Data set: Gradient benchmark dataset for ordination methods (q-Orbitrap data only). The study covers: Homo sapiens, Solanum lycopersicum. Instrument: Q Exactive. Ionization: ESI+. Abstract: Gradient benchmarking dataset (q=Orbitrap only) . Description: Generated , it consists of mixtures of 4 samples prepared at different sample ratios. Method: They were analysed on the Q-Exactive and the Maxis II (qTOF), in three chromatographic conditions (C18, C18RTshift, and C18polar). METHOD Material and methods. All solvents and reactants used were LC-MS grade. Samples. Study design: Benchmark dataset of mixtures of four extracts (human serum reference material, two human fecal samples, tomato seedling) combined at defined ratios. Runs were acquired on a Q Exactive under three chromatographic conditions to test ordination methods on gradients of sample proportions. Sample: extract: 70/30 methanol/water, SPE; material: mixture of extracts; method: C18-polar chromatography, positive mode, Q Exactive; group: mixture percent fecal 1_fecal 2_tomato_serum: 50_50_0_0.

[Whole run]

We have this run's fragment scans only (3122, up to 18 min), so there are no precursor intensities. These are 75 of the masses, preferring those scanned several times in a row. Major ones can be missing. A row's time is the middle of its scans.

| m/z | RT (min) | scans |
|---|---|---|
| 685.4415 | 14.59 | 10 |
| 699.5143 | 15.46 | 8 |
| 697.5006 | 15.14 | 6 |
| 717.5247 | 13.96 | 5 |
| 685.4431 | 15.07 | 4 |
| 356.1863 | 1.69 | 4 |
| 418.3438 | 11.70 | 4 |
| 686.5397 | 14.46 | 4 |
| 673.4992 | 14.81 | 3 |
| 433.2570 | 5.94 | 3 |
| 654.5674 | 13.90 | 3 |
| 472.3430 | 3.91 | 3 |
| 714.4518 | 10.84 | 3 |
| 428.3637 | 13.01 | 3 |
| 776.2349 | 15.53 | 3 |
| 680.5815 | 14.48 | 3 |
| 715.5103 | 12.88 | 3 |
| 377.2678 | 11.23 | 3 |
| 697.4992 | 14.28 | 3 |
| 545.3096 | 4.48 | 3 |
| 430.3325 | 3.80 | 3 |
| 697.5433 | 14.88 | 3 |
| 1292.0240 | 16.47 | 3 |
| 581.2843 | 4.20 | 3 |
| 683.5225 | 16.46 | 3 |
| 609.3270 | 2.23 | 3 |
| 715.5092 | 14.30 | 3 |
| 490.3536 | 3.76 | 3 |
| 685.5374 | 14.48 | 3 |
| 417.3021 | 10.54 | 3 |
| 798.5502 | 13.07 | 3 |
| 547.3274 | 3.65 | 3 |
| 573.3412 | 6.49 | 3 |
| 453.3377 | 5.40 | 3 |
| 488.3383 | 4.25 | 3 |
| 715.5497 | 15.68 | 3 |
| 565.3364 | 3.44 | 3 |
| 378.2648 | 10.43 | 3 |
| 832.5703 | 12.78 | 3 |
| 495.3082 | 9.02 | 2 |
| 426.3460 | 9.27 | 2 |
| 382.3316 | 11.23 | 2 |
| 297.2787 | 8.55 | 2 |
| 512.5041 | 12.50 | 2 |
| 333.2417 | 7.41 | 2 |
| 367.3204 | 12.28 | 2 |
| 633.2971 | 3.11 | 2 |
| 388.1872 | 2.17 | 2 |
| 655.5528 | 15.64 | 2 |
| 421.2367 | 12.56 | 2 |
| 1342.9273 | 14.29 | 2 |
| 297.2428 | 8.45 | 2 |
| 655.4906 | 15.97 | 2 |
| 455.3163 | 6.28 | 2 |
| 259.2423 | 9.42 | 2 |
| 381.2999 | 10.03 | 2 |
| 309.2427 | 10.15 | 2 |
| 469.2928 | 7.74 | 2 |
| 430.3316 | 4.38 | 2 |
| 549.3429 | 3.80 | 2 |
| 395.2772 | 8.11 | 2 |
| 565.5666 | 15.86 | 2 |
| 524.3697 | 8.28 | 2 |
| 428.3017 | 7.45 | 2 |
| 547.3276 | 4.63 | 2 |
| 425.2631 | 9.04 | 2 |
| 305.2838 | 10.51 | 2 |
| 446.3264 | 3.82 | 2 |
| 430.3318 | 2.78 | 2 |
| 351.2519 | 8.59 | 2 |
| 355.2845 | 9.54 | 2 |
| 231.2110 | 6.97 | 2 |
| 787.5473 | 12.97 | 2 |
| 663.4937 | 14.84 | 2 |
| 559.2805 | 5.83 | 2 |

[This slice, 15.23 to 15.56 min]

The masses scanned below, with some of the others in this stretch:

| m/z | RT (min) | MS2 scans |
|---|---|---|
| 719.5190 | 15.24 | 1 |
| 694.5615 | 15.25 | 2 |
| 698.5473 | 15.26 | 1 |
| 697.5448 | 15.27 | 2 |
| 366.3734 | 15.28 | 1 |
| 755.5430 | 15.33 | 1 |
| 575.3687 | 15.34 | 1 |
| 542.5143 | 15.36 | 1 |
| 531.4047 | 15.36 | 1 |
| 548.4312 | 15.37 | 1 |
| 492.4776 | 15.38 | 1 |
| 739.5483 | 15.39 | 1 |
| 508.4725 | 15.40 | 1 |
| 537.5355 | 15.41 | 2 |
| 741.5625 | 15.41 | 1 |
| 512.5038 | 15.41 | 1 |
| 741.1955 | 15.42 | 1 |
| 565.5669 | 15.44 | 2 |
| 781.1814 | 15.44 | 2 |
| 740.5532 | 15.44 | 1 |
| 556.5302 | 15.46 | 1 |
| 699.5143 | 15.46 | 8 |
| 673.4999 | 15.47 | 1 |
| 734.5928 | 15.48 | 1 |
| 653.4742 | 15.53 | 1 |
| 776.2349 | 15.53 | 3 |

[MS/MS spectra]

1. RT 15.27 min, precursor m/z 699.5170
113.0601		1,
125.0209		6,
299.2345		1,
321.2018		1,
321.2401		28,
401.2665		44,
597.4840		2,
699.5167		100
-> Best ion formula, uncertain: C41H72NaO7+. A better scan would help confirm this. Estimated probability 0.74.
Annotated peaks:
- 125.0209 = C4H6NaO3+
- 321.2401 = C18H34NaO3+
- 401.2665 = C23H38NaO4+
- 597.4840 = C37H66NaO4+
- 699.5167 = C41H72NaO7+ (precursor)

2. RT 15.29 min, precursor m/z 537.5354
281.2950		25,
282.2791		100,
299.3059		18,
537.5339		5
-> [M+H]+ of C34H68N2O2; probably N-[2-(hexadecanoylamino)ethyl]hexadecanamide, CCCCCCCCCCCCCCCC(=O)NCCNC(=O)CCCCCCCCCCCCCCC or a near isomer. Estimated probability 0.73. Likely class: Fatty Acyls.
Annotated peaks:
- 281.2950 = C18H37N2+
- 282.2791 = C18H36NO+
- 299.3059 = C18H39N2O+
- 537.5339 = C34H69N2O2+ (precursor)

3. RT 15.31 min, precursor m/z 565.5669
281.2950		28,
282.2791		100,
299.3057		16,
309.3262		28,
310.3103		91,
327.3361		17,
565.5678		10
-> [M+H]+ of C36H72N2O2; probably N-[2-(hexadecanoylamino)ethyl]octadecanamide, CCCCCCCCCCCCCCCCCC(=O)NCCNC(=O)CCCCCCCCCCCCCCC or a near isomer. Estimated probability 0.73.
Annotated peaks:
- 281.2950 = C18H37N2+
- 282.2791 = C18H36NO+
- 299.3057 = C18H39N2O+
- 309.3262 = C20H41N2+
- 310.3103 = C20H40NO+
- 327.3361 = C20H43N2O+
- 565.5678 = C36H73N2O2+ (precursor)

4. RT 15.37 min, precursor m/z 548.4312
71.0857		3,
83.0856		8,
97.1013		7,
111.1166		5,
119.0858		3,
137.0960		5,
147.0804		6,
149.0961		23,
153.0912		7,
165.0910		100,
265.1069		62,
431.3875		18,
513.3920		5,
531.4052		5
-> [M+NH4]+ of C33H54O5: vitamin e succinate, Cc1c(C)c2c(c(C)c1OC(=O)CCC(=O)O)CCC(C)(CCCC(C)CCCC(C)CCCC(C)C)O2, or an isomer much like it. Estimated probability 0.99.
Annotated peaks:
- 83.0856 = C6H11+
- 97.1013 = C7H13+
- 111.1166 = C8H15+
- 137.0960 = C9H13O+
- 147.0804 = C10H11O+
- 149.0961 = C10H13O+
- 153.0912 = C9H13O2+
- 165.0910 = C10H13O2+
- 265.1069 = C14H17O5+
- 431.3875 = C29H51O2+
- 531.4052 = C33H55O5+
Ranked candidates for C33H54O5 [M+NH4]+:
- vitamin e succinate, Cc1c(C)c2c(c(C)c1OC(=O)CCC(=O)O)CCC(C)(CCCC(C)CCCC(C)CCCC(C)C)O2: 0.36
- Cc1c(C)c(OC(=O)CCC(=O)O)c(C)c2c1CCC(C)(CCCC(C)CCCC(C)CCCC(C)C)O2: 0.09
- COC(=O)CC(=O)Oc1c(C)c(C)c2c(c1C)CCC(C)(CCCC(C)CCCC(C)CCCC(C)C)O2: 0.06
- CC(=O)OCC(=O)Oc1c(C)c(C)c2c(c1C)CCC(C)(CCCC(C)CCCC(C)CCCC(C)C)O2: 0.06
- C=CC(O)OC(=O)Oc1c(C)c(C)c2c(c1C)CCC(C)(CCCC(C)CCCC(C)CCCC(C)C)O2: 0.03
- none of these: 0.40

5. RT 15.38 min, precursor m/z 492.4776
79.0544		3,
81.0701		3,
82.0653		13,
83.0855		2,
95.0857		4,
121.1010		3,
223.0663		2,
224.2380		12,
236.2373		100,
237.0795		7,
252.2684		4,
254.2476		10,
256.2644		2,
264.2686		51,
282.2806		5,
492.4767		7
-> Lipid: Cer 32:1;O2 (C32H63NO3, [M+H-H2O]+). Sum composition; the individual chains are not resolved.
Annotated peaks:
- 82.0653 = C5H8N+
- 224.2380 = C15H30N+
- 236.2373 = C16H30N+
- 254.2476 = C16H32NO+
- 264.2686 = C18H34N+
- 492.4767 = C32H62NO2+ (precursor)

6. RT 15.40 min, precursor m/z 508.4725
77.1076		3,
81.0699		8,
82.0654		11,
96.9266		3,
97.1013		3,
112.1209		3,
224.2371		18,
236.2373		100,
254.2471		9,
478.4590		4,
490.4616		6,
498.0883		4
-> Ion C32H62NO3+, likely [M+H]+ of C32H61NO3; structure open. Estimated probability 0.99.
Annotated peaks:
- 81.0699 = C6H9+
- 82.0654 = C5H8N+
- 224.2371 = C15H30N+
- 236.2373 = C16H30N+
- 254.2471 = C16H32NO+
- 490.4616 = C32H60NO2+

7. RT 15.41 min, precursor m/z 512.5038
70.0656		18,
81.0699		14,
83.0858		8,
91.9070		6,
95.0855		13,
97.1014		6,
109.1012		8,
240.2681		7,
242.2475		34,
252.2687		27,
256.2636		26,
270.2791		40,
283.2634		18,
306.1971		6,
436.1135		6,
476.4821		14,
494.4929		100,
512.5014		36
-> Ion C32H66NO3+, likely [M+H]+ of C32H65NO3; structure open. Estimated probability 0.97. Likely class: Sphingolipids.
Annotated peaks:
- 70.0656 = C4H8N+
- 81.0699 = C6H9+
- 83.0858 = C6H11+
- 95.0855 = C7H11+
- 97.1014 = C7H13+
- 109.1012 = C8H13+
- 240.2681 = C16H34N+
- 242.2475 = C15H32NO+
- 252.2687 = C17H34N+
- 256.2636 = C16H34NO+
- 270.2791 = C17H36NO+
- 283.2634 = C18H35O2+
- 476.4821 = C32H62NO+
- 494.4929 = C32H64NO2+
- 512.5014 = C32H66NO3+ (precursor)

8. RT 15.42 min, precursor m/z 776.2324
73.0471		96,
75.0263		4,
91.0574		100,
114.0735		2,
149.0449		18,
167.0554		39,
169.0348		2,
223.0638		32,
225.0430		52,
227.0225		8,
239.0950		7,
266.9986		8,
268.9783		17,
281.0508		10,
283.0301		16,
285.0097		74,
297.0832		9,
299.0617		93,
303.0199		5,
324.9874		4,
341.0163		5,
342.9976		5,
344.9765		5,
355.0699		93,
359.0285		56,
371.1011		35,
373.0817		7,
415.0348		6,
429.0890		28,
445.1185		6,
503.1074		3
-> Likely siloxane background ion. Estimated probability 0.95.

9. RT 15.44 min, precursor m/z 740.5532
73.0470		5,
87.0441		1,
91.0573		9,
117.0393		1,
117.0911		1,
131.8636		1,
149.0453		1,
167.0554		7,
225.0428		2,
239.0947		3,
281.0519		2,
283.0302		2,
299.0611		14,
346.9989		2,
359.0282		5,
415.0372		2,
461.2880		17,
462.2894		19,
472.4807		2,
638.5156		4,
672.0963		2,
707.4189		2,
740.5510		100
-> Fragments with one fitting formula: 117.0911 C6H13O2+, 87.0441 C4H7O2+. Formula: undetermined. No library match.

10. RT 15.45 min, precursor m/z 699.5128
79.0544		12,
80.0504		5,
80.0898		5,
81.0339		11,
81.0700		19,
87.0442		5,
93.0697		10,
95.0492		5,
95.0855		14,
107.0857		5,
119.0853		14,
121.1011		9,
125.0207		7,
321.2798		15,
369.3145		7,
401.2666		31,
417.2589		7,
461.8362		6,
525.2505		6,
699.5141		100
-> Fragments with one fitting formula: 119.0853 C9H11+, 107.0857 C8H11+, 95.0855 C7H11+, 95.0492 C6H7O+, 93.0697 C7H9+, 87.0442 C4H7O2+, 81.0700 C6H9+, 81.0339 C5H5O+, 79.0544 C6H7+. Formula: undetermined. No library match.

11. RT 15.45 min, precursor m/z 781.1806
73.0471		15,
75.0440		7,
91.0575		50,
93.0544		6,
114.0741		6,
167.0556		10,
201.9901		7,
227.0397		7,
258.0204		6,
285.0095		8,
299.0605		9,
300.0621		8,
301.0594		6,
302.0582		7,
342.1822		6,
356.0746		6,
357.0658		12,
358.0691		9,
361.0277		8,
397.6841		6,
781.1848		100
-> Fragments with one fitting formula: 93.0544 C3H9O3+, 75.0440 C3H7O2+. Formula: undetermined. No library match.

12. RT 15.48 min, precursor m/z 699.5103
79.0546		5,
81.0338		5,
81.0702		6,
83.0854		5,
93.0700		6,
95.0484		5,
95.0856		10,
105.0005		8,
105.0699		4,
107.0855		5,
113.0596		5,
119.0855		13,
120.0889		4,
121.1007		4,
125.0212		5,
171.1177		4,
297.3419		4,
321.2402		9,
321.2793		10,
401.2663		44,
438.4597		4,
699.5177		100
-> Fragments with one fitting formula: 119.0855 C9H11+, 113.0596 C6H9O2+, 107.0855 C8H11+, 105.0699 C8H9+, 95.0856 C7H11+, 93.0700 C7H9+, 83.0854 C6H11+, 81.0702 C6H9+, 81.0338 C5H5O+, 79.0546 C6H7+. Formula: undetermined. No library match.

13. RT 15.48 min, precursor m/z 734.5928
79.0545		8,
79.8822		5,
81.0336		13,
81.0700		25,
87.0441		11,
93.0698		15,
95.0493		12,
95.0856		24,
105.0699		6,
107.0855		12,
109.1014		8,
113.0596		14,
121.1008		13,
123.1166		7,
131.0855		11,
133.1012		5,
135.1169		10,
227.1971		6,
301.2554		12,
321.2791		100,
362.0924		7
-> Formula candidates: C44H80NO7+ 0.82. The first would be C44H79NO7 as [M+H]+. Under C44H80NO7+: peaks explained: 321.2791 C21H37O2+, 133.1012 C10H13+, 131.0855 C10H11+, 123.1166 C9H15+, 113.0596 C6H9O2+, 109.1014 C8H13+, 107.0855 C8H11+, 105.0699 C8H9+, 95.0856 C7H11+, 95.0493 C6H7O+, 93.0698 C7H9+, 87.0441 C4H7O2+, 81.0700 C6H9+, 81.0336 C5H5O+, 79.0545 C6H7+. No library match.

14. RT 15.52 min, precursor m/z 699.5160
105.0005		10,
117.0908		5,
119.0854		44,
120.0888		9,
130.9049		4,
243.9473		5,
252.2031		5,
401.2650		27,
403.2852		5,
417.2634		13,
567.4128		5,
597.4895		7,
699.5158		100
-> Fragments with one fitting formula: 119.0854 C9H11+, 117.0908 C6H13O2+. Formula: undetermined. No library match.

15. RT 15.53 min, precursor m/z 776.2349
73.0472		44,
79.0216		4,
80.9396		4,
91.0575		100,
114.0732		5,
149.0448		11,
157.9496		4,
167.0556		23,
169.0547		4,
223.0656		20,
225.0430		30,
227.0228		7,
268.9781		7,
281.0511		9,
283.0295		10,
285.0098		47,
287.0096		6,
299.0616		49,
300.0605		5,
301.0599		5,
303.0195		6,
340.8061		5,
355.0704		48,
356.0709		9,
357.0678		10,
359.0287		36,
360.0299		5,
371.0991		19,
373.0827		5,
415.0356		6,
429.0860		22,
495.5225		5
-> Likely siloxane background ion. Estimated probability 0.95.

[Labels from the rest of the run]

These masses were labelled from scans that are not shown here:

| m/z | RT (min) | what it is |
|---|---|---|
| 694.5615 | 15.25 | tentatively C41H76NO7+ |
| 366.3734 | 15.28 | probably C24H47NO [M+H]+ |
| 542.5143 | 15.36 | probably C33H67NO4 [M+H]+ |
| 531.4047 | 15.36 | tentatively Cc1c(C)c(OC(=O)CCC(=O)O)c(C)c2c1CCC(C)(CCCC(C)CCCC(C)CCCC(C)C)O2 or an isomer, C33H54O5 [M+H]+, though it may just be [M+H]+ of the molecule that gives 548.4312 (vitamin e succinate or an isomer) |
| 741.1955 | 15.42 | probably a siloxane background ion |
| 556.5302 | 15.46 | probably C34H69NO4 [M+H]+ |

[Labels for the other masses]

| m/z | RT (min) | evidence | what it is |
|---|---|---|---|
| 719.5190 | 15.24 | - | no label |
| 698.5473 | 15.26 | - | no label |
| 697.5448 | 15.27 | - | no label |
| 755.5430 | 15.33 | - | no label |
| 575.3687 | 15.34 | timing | probably [M+2Na-H]+ of the molecule that gives 548.4312 (vitamin e succinate or an isomer) |
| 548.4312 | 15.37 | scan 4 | vitamin e succinate or an isomer, C33H54O5 [M+NH4]+ |
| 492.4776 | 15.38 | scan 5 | Cer 32:1;O2, C32H63NO3 [M+H-H2O]+ |
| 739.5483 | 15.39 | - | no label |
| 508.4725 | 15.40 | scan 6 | probably C32H61NO3 [M+H]+ |
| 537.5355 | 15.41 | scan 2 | likely N-[2-(hexadecanoylamino)ethyl]hexadecanamide or an isomer, C34H68N2O2 [M+H]+, usually a lab contaminant |
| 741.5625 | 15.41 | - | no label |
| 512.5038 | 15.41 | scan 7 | probably C32H65NO3 [M+H]+ |
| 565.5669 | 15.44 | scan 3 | likely N-[2-(hexadecanoylamino)ethyl]octadecanamide or an isomer, C36H72N2O2 [M+H]+, usually a lab contaminant |
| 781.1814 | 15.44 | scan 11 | no label |
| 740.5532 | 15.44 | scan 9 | no label |
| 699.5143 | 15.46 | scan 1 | tentatively C41H72NaO7+ |
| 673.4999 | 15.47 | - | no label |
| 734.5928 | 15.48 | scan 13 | no label |
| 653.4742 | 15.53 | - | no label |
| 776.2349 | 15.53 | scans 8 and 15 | probably a siloxane background ion |

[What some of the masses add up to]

- At 15.37 min, 2 masses probably come from one molecule, vitamin e succinate or an isomer (C33H54O5): 548.4312 [M+NH4]+ and 575.3687 [M+2Na-H]+.